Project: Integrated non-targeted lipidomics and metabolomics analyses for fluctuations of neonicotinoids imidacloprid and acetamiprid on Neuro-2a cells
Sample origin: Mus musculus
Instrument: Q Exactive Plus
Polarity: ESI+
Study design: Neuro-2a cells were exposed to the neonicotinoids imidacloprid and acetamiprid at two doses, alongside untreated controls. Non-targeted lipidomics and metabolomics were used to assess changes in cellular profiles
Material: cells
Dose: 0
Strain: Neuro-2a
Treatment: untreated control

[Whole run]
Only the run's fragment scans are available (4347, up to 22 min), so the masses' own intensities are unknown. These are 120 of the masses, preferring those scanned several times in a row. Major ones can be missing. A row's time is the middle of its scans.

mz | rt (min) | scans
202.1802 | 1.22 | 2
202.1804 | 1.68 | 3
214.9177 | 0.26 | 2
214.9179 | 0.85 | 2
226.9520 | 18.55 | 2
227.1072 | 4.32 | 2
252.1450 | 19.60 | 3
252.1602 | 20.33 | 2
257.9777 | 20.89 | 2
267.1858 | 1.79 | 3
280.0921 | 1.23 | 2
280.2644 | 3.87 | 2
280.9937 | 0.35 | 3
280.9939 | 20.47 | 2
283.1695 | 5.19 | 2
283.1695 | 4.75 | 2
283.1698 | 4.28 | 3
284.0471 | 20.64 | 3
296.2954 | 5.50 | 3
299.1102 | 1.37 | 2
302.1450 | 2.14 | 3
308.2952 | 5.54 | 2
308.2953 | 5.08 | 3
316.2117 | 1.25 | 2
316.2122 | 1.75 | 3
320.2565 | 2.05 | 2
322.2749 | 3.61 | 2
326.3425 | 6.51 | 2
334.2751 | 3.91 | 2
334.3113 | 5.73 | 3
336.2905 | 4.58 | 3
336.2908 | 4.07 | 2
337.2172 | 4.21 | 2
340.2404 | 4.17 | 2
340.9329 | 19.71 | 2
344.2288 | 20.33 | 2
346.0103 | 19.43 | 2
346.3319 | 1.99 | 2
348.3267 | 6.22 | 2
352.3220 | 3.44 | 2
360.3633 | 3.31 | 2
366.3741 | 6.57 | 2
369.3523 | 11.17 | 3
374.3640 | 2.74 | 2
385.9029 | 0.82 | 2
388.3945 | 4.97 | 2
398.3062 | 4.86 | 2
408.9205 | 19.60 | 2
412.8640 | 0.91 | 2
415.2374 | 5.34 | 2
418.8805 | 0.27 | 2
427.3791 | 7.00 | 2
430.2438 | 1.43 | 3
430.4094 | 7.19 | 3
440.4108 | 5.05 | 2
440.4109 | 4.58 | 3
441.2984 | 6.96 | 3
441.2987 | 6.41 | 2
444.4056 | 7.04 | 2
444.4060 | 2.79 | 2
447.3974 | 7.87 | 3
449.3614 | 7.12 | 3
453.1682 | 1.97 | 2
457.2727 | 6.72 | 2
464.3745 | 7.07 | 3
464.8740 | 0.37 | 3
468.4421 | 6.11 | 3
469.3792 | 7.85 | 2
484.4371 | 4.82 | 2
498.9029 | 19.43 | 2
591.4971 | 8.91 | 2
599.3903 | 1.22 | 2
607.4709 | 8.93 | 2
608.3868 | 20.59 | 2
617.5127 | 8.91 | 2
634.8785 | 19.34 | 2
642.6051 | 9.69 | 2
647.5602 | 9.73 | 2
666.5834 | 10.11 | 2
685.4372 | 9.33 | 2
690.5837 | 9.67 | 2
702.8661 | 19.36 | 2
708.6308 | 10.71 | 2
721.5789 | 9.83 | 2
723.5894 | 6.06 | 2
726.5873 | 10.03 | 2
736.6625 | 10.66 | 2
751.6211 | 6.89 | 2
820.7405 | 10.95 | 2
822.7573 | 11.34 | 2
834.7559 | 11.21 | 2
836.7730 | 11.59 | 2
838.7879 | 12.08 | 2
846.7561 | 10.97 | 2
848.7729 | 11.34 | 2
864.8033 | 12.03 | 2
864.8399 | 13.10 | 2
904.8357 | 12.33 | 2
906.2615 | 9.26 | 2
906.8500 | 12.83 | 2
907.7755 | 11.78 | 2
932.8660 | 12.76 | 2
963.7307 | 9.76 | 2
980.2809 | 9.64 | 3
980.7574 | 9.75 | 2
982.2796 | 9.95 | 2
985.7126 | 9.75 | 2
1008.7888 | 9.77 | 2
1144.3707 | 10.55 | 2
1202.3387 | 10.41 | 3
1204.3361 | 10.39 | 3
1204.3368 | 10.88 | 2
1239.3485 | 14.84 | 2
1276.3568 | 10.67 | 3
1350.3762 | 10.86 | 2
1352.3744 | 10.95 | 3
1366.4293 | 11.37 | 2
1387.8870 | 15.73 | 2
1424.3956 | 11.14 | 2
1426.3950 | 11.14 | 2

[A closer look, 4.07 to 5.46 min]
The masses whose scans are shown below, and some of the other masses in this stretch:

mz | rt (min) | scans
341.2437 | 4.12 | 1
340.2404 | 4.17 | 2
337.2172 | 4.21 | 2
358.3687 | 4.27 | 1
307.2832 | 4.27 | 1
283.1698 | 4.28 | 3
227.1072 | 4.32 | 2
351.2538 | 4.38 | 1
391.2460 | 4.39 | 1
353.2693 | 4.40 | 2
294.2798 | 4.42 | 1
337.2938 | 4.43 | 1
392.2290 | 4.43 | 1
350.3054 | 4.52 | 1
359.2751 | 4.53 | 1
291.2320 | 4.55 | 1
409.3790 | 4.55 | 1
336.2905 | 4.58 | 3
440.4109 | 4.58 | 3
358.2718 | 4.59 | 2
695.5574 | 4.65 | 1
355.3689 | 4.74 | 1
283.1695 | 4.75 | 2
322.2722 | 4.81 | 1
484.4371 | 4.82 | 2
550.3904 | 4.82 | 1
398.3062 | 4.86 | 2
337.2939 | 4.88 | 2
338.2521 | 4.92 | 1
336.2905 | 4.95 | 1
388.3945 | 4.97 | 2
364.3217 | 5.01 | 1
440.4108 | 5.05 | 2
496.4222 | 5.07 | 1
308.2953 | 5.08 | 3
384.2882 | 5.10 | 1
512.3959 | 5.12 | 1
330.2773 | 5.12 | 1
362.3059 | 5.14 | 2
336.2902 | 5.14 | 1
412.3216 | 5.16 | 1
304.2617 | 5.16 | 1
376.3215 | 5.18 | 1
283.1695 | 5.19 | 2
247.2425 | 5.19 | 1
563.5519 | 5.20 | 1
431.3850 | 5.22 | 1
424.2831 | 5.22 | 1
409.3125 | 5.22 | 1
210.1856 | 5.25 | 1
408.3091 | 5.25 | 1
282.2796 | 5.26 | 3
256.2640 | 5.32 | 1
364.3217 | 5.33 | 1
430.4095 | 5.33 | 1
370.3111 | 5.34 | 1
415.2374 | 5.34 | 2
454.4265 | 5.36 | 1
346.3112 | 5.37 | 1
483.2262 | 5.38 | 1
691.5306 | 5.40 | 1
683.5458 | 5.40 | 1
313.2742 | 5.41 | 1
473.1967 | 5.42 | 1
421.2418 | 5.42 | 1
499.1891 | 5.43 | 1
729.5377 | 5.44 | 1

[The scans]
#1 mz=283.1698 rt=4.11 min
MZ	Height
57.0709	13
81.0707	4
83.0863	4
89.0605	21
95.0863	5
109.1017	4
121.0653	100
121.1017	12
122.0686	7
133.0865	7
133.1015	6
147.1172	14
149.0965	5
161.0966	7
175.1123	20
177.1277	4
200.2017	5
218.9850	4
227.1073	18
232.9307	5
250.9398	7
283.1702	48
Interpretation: Ion formula C19H23O2+; adduct and structure open. Estimated probability 0.98.
Annotated peaks: 283.1702: C19H23O2+ (precursor) | 227.1073: C15H15O2+ (C4H8 lost) | 177.1277: C12H17O+ | 175.1123: C12H15O+ | 161.0966: C11H13O+ | 149.0965: C10H13O+ | 147.1172: C11H15+ | 133.1015: C10H13+ | 121.1017: C9H13+ | 121.0653: C8H9O+ | 109.1017: C8H13+ | 95.0863: C7H11+ | 83.0863: C6H11+ | 81.0707: C6H9+ | 57.0709: C4H9+

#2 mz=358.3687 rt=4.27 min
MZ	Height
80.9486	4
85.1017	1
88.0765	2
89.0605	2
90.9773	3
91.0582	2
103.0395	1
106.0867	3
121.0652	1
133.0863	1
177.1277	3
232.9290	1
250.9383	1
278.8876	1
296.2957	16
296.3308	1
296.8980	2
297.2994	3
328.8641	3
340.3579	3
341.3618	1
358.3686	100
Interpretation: Ion formula C22H48NO2+; adduct and structure open. Estimated probability 1.00.
Annotated peaks: 358.3686: C22H48NO2+ (precursor) | 340.3579: C22H46NO+ (H2O lost) | 296.2957: C19H38NO+ | 85.1017: C6H13+

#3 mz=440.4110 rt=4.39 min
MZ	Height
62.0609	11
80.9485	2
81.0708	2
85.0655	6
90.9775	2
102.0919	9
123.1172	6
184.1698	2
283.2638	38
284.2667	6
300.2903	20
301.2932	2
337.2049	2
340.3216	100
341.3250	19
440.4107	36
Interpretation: C27H54NO3+; most likely C27H53NO3 as [M+H]+. No structure assigned. Estimated probability 0.96. Class: Fatty Acyls.
Possible structures for C27H53NO3 [M+H]+ (probability): 20% CCCCCCCCCCCCCCCC(=O)OCCN1C(C)(C)CC(O)CC1(C)C (in silico) | 80% something else
Annotated peaks: 440.4107: C27H54NO3+ (precursor) | 340.3216: C21H42NO2+ | 300.2903: C18H38NO2+ | 283.2638: C18H35O2+ | 102.0919: C5H12NO+ | 85.0655: C5H9O+ | 62.0609: C2H8NO+

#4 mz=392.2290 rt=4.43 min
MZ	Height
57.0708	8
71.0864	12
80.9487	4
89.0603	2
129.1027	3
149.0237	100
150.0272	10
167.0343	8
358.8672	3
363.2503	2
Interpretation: Best ion formula, uncertain: C18H34NO8+. The call may need more than this one scan. Estimated probability 0.54.
Annotated peaks: 167.0343: C8H7O4+ | 149.0237: C8H5O3+ | 71.0864: C5H11+ | 57.0708: C4H9+

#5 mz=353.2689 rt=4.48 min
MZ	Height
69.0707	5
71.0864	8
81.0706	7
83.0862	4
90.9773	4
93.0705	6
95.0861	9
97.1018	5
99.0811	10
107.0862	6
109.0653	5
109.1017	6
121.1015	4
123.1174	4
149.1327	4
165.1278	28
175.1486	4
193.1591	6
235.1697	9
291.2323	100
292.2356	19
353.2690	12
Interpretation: C21H37O4+; most likely C21H36O4 as [M+H]+. No structure assigned. Estimated probability 0.98.
Possible structures for C21H36O4 [M+H]+ (probability): 15% CCCCCc1cc(C)c(CCCCCCCCC(=O)OCCO)o1 (in silico) | 3% CCCCc1oc(CCCCCCCCC(=O)OCCO)c(C)c1C (in silico) | 82% something else
Annotated peaks: 353.2690: C21H37O4+ (precursor) | 291.2323: C19H31O2+ (C2H6O2 lost) | 235.1697: C15H23O2+ | 193.1591: C13H21O+ | 175.1486: C13H19+ | 165.1278: C11H17O+ | 149.1327: C11H17+ | 121.1015: C9H13+ | 109.1017: C8H13+ | 109.0653: C7H9O+ | 107.0862: C8H11+ | 99.0811: C6H11O+ | 97.1018: C7H13+ | 95.0861: C7H11+ | 93.0705: C7H9+ | 83.0862: C6H11+ | 81.0706: C6H9+ | 71.0864: C5H11+ | 69.0707: C5H9+

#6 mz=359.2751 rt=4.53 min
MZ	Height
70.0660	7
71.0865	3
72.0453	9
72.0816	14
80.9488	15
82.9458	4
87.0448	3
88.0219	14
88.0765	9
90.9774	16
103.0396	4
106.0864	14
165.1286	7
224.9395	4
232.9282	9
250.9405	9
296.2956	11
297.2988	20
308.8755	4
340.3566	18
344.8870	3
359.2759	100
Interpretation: Fragments with one fitting formula: 106.0864 C4H12NO2+, 103.0396 C4H7O3+, 88.0765 C4H10NO+, 87.0448 C4H7O2+, 72.0816 C4H10N+, 72.0453 C3H6NO+, 71.0865 C5H11+, 70.0660 C4H8N+. Often a marker: 70.0660 (proline immonium); isomers are possible.

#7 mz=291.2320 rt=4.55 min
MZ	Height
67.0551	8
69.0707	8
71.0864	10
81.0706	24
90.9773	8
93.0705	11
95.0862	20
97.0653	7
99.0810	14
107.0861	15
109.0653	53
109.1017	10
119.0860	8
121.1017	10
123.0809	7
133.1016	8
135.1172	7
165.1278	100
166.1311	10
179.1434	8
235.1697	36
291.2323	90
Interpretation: Ion formula C19H31O2+; adduct and structure open. Estimated probability 1.00.
Annotated peaks: 291.2323: C19H31O2+ (precursor) | 235.1697: C15H23O2+ (C4H8 lost) | 179.1434: C12H19O+ | 165.1278: C11H17O+ | 135.1172: C10H15+ | 133.1016: C10H13+ | 123.0809: C8H11O+ | 121.1017: C9H13+ | 119.0860: C9H11+ | 109.1017: C8H13+ | 109.0653: C7H9O+ | 107.0861: C8H11+ | 99.0810: C6H11O+ | 97.0653: C6H9O+ | 95.0862: C7H11+ | 93.0705: C7H9+ | 81.0706: C6H9+ | 71.0864: C5H11+ | 69.0707: C5H9+ | 67.0551: C5H7+

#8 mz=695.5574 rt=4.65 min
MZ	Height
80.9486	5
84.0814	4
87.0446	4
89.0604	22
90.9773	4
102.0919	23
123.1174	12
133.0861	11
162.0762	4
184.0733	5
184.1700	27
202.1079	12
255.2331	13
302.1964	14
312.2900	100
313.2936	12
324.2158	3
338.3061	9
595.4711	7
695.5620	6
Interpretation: Fragments with one fitting formula: 102.0919 C5H12NO+, 89.0604 C4H9O2+. Often a marker: 89.0604 (polyethylene glycol unit); isomers are possible.

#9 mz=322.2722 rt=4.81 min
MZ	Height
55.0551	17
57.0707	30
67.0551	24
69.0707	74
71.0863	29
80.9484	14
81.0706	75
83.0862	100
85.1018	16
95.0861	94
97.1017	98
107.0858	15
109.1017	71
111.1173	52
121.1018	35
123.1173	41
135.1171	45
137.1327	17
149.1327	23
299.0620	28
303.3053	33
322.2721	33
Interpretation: [M+Na]+ of C18H37NO2; a weak lead is Palmitoylethanolamide, CCCCCCCCCCCCCCCC(=O)NCCO or something close to it. This ion alone may not settle the call. Estimated probability 0.51.
Annotated peaks: 322.2721: C18H37NNaO2+ (precursor) | 149.1327: C11H17+ | 137.1327: C10H17+ | 135.1171: C10H15+ | 121.1018: C9H13+ | 111.1173: C8H15+ | 109.1017: C8H13+ | 107.0858: C8H11+ | 97.1017: C7H13+ | 95.0861: C7H11+ | 85.1018: C6H13+ | 83.0862: C6H11+ | 81.0706: C6H9+ | 71.0863: C5H11+ | 69.0707: C5H9+ | 67.0551: C5H7+ | 57.0707: C4H9+ | 55.0551: C4H7+

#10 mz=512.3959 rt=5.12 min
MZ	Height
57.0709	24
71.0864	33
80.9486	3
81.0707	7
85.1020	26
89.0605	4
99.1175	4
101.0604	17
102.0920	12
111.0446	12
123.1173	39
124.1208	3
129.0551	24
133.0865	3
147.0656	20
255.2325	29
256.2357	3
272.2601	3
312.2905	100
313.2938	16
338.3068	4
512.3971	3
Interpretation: Level 4: C29H54NO6+.
Annotated peaks: 512.3971: C29H54NO6+ (precursor) | 338.3068: C21H40NO2+ | 312.2905: C19H38NO2+ | 255.2325: C16H31O2+ | 147.0656: C6H11O4+ | 129.0551: C6H9O3+ | 111.0446: C6H7O2+ | 101.0604: C5H9O2+ | 99.1175: C7H15+ | 85.1020: C6H13+ | 81.0707: C6H9+ | 71.0864: C5H11+ | 57.0709: C4H9+

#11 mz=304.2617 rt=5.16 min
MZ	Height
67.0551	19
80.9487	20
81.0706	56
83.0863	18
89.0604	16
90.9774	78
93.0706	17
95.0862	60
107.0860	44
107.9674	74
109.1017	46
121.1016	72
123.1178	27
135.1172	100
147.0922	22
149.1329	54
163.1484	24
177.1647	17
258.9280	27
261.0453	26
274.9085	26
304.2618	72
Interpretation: A weak lead: FA 18:1 amide, C18H35NO, [M+Na]+. This ion alone may not settle the call. Estimated probability 0.60.
Annotated peaks: 304.2618: C18H35NNaO+ (precursor) | 177.1647: C13H21+ | 163.1484: C12H19+ | 149.1329: C11H17+ | 135.1172: C10H15+ | 121.1016: C9H13+ | 109.1017: C8H13+ | 107.0860: C8H11+ | 95.0862: C7H11+ | 93.0706: C7H9+ | 83.0863: C6H11+ | 81.0706: C6H9+ | 67.0551: C5H7+

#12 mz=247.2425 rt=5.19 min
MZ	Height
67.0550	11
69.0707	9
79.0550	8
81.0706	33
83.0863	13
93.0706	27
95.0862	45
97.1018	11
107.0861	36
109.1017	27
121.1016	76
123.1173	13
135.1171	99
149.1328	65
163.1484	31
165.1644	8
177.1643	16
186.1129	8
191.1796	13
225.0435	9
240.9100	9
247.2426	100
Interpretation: Ion formula C18H31+; adduct and structure open. Estimated probability 1.00.
Annotated peaks: 247.2426: C18H31+ (precursor) | 191.1796: C14H23+ (C4H8 lost) | 177.1643: C13H21+ (C5H10 lost) | 165.1644: C12H21+ (C6H10 lost) | 163.1484: C12H19+ (C6H12 lost) | 149.1328: C11H17+ (C7H14 lost) | 135.1171: C10H15+ | 121.1016: C9H13+ | 109.1017: C8H13+ | 107.0861: C8H11+ | 97.1018: C7H13+ | 95.0862: C7H11+ | 93.0706: C7H9+ | 83.0863: C6H11+ | 81.0706: C6H9+ | 79.0550: C6H7+ | 69.0707: C5H9+ | 67.0550: C5H7+

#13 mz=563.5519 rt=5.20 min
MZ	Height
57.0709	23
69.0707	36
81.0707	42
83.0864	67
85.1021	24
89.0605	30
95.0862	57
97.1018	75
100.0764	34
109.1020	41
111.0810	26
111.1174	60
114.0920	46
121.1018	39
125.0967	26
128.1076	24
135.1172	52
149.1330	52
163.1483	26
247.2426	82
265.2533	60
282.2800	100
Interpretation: Appears at about the same time as scan 11, and together they fit one molecule, C18H35NO, as [M+Na]+ there and [2M+H]+ here. That would make the ion C36H71N2O2+.
Annotated peaks: 282.2800: C18H36NO+ | 265.2533: C18H33O+ | 247.2426: C18H31+ | 163.1483: C12H19+ | 149.1330: C11H17+ | 135.1172: C10H15+ | 128.1076: C7H14NO+ | 125.0967: C8H13O+ | 121.1018: C9H13+ | 114.0920: C6H12NO+ | 111.1174: C8H15+ | 111.0810: C7H11O+ | 109.1020: C8H13+ | 100.0764: C5H10NO+ | 97.1018: C7H13+ | 95.0862: C7H11+ | 85.1021: C6H13+ | 83.0864: C6H11+ | 81.0707: C6H9+ | 69.0707: C5H9+ | 57.0709: C4H9+

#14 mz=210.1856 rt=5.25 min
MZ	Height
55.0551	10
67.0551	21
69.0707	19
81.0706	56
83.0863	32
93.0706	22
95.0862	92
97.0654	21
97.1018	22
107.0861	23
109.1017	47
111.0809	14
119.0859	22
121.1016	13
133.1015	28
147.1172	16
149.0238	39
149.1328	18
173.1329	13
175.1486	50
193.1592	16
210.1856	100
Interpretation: Ion formula C13H24NO+; adduct and structure open. Estimated probability 1.00.
Annotated peaks: 210.1856: C13H24NO+ (precursor) | 193.1592: C13H21O+ (NH3 lost) | 175.1486: C13H19+ (H2O + NH3 lost) | 149.1328: C11H17+ (C2H7NO lost) | 147.1172: C11H15+ | 133.1015: C10H13+ | 121.1016: C9H13+ (C4H11NO lost) | 111.0809: C7H11O+ (C6H13N lost) | 109.1017: C8H13+ | 107.0861: C8H11+ | 97.1018: C7H13+ | 97.0654: C6H9O+ | 95.0862: C7H11+ | 93.0706: C7H9+ | 83.0863: C6H11+ | 81.0706: C6H9+ | 69.0707: C5H9+ | 67.0551: C5H7+ | 55.0551: C4H7+

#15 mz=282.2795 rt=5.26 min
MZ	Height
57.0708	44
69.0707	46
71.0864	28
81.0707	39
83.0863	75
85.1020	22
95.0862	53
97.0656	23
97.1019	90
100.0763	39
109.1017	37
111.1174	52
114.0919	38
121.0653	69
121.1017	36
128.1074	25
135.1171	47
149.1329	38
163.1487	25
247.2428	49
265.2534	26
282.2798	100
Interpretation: C18H35NO, seen as [M+H]+: FA 18:1 amide. (fatty acid amide).
Annotated peaks: 282.2798: C18H36NO+ (precursor) | 265.2534: C18H33O+ (NH3 lost) | 247.2428: C18H31+ (H2O + NH3 lost) | 149.1329: C11H17+ | 135.1171: C10H15+ | 128.1074: C7H14NO+ | 121.1017: C9H13+ | 114.0919: C6H12NO+ | 111.1174: C8H15+ | 109.1017: C8H13+ | 100.0763: C5H10NO+ | 97.1019: C7H13+ | 97.0656: C6H9O+ | 95.0862: C7H11+ | 85.1020: C6H13+ | 83.0863: C6H11+ | 81.0707: C6H9+ | 71.0864: C5H11+ | 69.0707: C5H9+ | 57.0708: C4H9+

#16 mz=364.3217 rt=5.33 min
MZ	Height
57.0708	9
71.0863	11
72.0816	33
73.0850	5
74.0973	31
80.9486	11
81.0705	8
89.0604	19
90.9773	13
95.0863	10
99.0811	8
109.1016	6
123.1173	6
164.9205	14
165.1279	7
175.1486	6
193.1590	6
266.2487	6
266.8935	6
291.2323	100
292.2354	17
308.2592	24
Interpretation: Best ion formula, uncertain: C23H42NO2+. Estimated probability 0.70.
Annotated peaks: 308.2592: C19H34NO2+ (C4H8 lost) | 291.2323: C19H31O2+ (C4H11N lost) | 266.2487: C17H32NO+ (C6H10O lost) | 193.1590: C13H21O+ | 175.1486: C13H19+ | 165.1279: C11H17O+ | 109.1016: C8H13+ | 99.0811: C6H11O+ | 95.0863: C7H11+ | 81.0705: C6H9+ | 74.0973: C4H12N+ | 72.0816: C4H10N+ | 71.0863: C5H11+ | 57.0708: C4H9+

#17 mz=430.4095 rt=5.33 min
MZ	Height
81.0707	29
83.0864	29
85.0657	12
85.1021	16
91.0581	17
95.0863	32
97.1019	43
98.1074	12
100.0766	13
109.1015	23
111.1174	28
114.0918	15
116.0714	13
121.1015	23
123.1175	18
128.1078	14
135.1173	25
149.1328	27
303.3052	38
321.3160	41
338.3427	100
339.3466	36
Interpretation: Best ion formula, uncertain: C25H53N2O3+. The selected precursor is its M+1 isotope peak. Estimated probability 0.72.

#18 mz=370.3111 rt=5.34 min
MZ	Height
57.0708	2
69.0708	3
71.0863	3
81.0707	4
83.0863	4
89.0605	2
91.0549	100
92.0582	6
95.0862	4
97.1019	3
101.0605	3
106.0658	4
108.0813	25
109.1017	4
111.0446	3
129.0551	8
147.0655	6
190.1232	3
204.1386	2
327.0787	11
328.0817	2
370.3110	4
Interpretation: Likely the lipid FA 18:2 amide of benzylamine (C25H39NO, [M+H]+). Estimated probability 0.87.
Annotated peaks: 370.3110: C25H40NO+ (precursor) | 108.0813: C7H10N+ | 95.0862: C7H11+ | 91.0549: C7H7+

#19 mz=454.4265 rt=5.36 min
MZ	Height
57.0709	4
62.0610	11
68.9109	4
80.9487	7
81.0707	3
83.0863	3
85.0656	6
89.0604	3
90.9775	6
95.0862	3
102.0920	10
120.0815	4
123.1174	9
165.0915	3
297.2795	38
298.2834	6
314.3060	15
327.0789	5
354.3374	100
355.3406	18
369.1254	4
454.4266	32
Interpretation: C28H56NO3+; most likely C28H55NO3 as [M+H]+. No structure assigned. Estimated probability 0.80.
Possible structures for C28H55NO3 [M+H]+ (probability): 12% CCCCCCCCCCCCCCCCC(=O)OCCN1C(C)(C)CC(O)CC1(C)C (in silico) | 88% something else
Annotated peaks: 454.4266: C28H56NO3+ (precursor) | 354.3374: C22H44NO2+ | 314.3060: C19H40NO2+ | 297.2795: C19H37O2+ | 120.0815: C8H10N+ | 102.0920: C5H12NO+ | 85.0656: C5H9O+ | 62.0610: C2H8NO+ | 57.0709: C4H9+

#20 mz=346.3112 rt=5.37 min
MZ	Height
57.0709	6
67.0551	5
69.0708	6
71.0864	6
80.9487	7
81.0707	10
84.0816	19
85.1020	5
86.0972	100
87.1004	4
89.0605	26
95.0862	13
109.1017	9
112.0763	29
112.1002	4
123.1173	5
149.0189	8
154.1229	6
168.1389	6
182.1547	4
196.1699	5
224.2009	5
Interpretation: A weak lead: FA 18:3 amide of piperidine, C23H39NO, [M+H]+. Estimated probability 0.58.
Annotated peaks: 196.1699: C12H22NO+ | 182.1547: C11H20NO+ | 168.1389: C10H18NO+ | 154.1229: C9H16NO+ | 112.0763: C6H10NO+ | 109.1017: C8H13+ | 95.0862: C7H11+ | 86.0972: C5H12N+ | 85.1020: C6H13+ | 84.0816: C5H10N+ | 81.0707: C6H9+ | 71.0864: C5H11+ | 69.0708: C5H9+ | 67.0551: C5H7+ | 57.0709: C4H9+

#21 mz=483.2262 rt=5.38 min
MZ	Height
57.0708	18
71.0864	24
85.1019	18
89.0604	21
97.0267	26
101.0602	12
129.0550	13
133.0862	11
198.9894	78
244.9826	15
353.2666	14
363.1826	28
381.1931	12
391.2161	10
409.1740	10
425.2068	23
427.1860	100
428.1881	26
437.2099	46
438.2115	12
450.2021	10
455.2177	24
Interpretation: Fragments with one fitting formula: 101.0602 C5H9O2+, 89.0604 C4H9O2+, 85.1019 C6H13+, 71.0864 C5H11+, 57.0708 C4H9+. Often a marker: 89.0604 (polyethylene glycol unit); isomers are possible.

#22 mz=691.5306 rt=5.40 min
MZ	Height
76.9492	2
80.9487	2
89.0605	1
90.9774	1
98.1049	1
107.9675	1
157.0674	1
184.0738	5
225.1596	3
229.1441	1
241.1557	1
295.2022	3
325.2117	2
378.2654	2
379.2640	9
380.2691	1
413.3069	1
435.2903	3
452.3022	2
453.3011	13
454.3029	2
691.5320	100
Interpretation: Fragments with one fitting formula: 89.0605 C4H9O2+.

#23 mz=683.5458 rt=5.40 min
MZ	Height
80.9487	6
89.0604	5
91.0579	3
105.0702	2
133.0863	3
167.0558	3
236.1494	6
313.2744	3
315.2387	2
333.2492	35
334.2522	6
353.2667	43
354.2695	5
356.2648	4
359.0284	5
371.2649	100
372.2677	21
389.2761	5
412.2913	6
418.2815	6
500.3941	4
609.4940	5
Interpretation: Ion formula C38H76NaO8+; adduct and structure open. Much of the strong signal is not assigned to this ion.

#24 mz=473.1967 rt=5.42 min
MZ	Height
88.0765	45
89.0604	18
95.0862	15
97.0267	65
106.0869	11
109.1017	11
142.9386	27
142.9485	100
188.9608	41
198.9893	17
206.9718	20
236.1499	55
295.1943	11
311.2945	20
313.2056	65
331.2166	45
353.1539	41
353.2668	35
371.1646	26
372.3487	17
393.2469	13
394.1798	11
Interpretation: Fragments with one fitting formula: 109.1017 C8H13+, 106.0869 C4H12NO2+, 95.0862 C7H11+, 89.0604 C4H9O2+, 88.0765 C4H10NO+. Often a marker: 89.0604 (polyethylene glycol unit); isomers are possible.

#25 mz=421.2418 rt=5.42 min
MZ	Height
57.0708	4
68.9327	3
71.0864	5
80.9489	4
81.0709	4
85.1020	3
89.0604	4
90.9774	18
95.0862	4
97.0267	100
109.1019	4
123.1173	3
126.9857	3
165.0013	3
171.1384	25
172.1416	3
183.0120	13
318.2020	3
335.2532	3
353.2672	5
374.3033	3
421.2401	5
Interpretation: Ranked ion formulas (unconfirmed): C18H38NaO9+, score 0.14.

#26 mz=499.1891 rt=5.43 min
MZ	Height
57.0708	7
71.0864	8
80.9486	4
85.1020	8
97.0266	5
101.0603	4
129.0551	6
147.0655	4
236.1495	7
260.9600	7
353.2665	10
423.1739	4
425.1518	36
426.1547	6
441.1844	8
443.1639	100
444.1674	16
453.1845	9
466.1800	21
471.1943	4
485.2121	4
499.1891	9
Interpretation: Fragments with one fitting formula: 129.0551 C6H9O3+, 85.1020 C6H13+, 71.0864 C5H11+, 57.0708 C4H9+.

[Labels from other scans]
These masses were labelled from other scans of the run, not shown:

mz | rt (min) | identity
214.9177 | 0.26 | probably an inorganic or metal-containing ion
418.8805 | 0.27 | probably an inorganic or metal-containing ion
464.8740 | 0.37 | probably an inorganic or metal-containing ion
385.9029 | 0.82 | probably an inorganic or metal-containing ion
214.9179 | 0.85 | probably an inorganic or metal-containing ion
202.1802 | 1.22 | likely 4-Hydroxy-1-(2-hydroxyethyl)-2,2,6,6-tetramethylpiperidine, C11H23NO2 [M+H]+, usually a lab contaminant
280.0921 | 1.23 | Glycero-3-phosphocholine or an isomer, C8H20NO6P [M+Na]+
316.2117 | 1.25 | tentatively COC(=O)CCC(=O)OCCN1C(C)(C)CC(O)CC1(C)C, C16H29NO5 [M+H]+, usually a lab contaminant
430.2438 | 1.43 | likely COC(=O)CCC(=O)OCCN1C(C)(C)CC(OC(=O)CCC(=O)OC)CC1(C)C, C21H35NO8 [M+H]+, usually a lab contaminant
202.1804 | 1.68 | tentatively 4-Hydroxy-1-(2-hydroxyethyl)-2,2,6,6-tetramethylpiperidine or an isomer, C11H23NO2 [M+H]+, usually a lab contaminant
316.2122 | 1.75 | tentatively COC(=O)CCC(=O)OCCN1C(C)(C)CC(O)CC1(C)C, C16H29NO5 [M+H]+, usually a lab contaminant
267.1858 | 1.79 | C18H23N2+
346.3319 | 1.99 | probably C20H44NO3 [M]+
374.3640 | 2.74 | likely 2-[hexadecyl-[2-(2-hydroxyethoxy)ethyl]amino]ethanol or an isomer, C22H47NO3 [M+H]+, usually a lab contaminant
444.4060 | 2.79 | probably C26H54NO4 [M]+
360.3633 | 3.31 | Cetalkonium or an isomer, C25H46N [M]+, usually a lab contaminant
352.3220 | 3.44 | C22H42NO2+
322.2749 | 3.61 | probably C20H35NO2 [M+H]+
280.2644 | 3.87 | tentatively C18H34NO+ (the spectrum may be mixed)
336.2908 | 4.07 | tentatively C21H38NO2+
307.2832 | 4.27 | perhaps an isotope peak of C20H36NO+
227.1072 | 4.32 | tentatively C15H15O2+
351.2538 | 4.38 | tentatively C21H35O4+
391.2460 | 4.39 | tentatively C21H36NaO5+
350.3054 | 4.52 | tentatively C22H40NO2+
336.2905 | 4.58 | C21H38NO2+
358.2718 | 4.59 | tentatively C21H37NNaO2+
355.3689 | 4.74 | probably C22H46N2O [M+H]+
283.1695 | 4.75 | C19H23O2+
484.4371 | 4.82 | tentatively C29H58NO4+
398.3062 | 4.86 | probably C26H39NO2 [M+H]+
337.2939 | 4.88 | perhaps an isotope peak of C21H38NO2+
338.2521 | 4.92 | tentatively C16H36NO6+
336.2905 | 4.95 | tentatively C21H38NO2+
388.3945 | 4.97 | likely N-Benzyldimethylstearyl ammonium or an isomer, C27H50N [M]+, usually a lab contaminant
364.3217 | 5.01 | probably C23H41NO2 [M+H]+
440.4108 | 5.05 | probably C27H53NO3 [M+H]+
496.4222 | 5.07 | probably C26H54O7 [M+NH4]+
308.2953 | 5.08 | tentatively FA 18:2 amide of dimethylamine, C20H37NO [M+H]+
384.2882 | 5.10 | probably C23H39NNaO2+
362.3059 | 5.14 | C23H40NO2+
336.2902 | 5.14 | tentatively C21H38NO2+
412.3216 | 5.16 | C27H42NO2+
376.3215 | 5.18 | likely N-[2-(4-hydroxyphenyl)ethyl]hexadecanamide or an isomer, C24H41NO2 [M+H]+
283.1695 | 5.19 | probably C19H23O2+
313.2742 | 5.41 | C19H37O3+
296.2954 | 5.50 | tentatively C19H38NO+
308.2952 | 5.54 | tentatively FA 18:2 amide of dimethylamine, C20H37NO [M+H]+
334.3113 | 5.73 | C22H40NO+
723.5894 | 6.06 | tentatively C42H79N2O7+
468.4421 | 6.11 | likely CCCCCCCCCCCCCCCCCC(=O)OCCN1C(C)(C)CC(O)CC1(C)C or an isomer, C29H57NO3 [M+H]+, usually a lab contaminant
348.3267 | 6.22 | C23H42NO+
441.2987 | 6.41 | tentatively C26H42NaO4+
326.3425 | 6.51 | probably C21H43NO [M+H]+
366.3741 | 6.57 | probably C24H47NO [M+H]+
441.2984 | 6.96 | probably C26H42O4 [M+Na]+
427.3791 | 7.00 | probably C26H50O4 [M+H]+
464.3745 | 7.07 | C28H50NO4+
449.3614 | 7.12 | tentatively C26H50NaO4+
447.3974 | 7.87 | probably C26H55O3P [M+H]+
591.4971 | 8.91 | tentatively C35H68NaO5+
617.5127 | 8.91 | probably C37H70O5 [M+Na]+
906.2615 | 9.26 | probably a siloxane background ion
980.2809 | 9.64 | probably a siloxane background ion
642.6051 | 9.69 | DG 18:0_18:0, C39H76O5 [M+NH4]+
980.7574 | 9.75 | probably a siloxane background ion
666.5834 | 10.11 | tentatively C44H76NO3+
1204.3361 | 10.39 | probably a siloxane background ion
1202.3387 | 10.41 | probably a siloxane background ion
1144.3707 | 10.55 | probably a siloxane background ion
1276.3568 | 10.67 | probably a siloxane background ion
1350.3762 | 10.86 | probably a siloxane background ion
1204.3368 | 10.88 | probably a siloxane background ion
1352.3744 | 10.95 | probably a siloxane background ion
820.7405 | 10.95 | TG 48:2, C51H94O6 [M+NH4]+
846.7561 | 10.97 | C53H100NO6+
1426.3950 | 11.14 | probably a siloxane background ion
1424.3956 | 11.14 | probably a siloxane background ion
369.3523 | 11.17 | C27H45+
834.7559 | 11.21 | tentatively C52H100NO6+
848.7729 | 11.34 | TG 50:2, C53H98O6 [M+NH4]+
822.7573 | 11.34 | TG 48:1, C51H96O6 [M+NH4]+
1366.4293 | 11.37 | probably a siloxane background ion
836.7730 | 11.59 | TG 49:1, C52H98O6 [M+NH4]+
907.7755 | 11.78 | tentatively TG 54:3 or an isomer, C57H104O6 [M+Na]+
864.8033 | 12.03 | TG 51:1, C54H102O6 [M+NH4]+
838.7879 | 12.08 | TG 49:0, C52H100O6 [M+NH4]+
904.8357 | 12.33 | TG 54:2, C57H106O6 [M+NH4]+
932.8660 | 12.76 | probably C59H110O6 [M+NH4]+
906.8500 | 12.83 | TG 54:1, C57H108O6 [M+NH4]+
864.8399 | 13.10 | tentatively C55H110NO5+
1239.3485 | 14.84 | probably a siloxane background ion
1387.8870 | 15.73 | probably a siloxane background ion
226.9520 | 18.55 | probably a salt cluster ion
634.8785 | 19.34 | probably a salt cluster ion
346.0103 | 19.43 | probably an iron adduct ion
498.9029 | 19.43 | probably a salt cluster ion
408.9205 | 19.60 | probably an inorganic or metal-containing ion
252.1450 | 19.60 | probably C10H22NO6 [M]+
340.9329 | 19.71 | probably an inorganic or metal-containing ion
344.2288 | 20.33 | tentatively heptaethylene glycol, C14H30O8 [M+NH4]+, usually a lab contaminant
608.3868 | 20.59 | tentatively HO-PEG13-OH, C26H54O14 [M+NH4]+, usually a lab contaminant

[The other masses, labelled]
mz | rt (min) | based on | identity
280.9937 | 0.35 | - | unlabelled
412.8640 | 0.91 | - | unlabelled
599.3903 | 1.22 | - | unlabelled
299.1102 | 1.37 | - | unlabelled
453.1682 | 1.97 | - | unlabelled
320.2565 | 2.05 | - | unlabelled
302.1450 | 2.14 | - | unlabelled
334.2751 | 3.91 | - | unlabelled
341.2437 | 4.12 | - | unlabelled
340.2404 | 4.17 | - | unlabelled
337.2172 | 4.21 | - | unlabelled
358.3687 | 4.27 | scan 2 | C22H48NO2+
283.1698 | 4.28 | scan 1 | C19H23O2+
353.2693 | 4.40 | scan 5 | probably C21H36O4 [M+H]+
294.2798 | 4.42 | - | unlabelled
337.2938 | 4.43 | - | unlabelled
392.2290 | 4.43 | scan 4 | tentatively C18H34NO8+
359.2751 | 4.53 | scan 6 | unlabelled
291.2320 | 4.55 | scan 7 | C19H31O2+
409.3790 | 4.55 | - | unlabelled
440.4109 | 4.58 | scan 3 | probably C27H53NO3 [M+H]+
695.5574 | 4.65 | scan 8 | unlabelled
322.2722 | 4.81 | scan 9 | tentatively Palmitoylethanolamide or an isomer, C18H37NO2 [M+Na]+
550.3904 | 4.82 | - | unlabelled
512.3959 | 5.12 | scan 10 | C29H54NO6+
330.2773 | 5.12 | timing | probably [M+Na]+ of the molecule that gives 308.2953 (tentatively FA 18:2 amide of dimethylamine)
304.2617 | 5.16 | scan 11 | tentatively FA 18:1 amide, C18H35NO [M+Na]+, usually a lab contaminant
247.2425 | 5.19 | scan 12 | C18H31+
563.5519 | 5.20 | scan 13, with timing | probably [2M+H]+ of the molecule that gives 304.2617 (tentatively FA 18:1 amide), usually a lab contaminant
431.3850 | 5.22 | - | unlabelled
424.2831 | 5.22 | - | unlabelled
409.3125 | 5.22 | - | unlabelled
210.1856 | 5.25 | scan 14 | C13H24NO+
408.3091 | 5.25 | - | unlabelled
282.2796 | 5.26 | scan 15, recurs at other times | putatively FA 18:1 amide, C18H35NO [M+H]+, usually a lab contaminant (perhaps background, or a peak's tail)
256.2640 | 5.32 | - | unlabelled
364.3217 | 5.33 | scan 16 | tentatively C23H42NO2+
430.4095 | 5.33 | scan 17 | perhaps an isotope peak of C25H53N2O3+
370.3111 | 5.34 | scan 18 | likely FA 18:2 amide of benzylamine, C25H39NO [M+H]+
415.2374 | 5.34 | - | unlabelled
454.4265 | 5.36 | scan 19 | probably C28H55NO3 [M+H]+
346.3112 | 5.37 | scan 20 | tentatively FA 18:3 amide of piperidine, C23H39NO [M+H]+
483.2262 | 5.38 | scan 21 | unlabelled
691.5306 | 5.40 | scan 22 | unlabelled
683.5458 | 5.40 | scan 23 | probably C38H76NaO8+ (the spectrum may be mixed)
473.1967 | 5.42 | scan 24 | unlabelled
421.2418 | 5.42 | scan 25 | unlabelled
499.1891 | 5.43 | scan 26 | unlabelled
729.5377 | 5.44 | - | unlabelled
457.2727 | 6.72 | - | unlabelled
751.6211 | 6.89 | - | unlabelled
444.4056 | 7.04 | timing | probably [M+NH4]+ of the molecule that gives 427.3791 (C26H50O4)
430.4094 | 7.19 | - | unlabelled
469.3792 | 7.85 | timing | probably [M+Na]+ of the molecule that gives 447.3974 (C26H55O3P)
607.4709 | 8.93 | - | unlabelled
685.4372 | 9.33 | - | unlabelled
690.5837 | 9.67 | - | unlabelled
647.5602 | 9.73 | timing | probably [M+Na]+ of the molecule that gives 642.6051 (DG 18:0_18:0)
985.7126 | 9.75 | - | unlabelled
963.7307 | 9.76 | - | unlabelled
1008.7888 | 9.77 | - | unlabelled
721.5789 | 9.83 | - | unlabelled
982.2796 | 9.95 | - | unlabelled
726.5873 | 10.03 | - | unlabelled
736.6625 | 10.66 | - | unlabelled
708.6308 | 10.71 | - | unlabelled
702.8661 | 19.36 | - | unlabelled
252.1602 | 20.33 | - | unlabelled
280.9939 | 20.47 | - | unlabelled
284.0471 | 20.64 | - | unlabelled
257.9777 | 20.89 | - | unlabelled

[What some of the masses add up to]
- At 5.08 min, 2 masses probably come from one molecule, tentatively FA 18:2 amide of dimethylamine (C20H37NO): 308.2953 [M+H]+ and 330.2773 [M+Na]+.
- At 5.16 min, 2 masses probably come from one molecule, tentatively FA 18:1 amide (C18H35NO), usually a lab contaminant: 304.2617 [M+Na]+ and 563.5519 [2M+H]+.
- At 7.00 min, 2 masses probably come from one molecule, C26H50O4: 427.3791 [M+H]+ and 444.4056 [M+NH4]+.
- At 7.87 min, 2 masses probably come from one molecule, C26H55O3P: 447.3974 [M+H]+ and 469.3792 [M+Na]+.
- At 9.69 min, 2 masses probably come from one molecule, DG 18:0_18:0 (C39H76O5): 642.6051 [M+NH4]+ and 647.5602 [M+Na]+.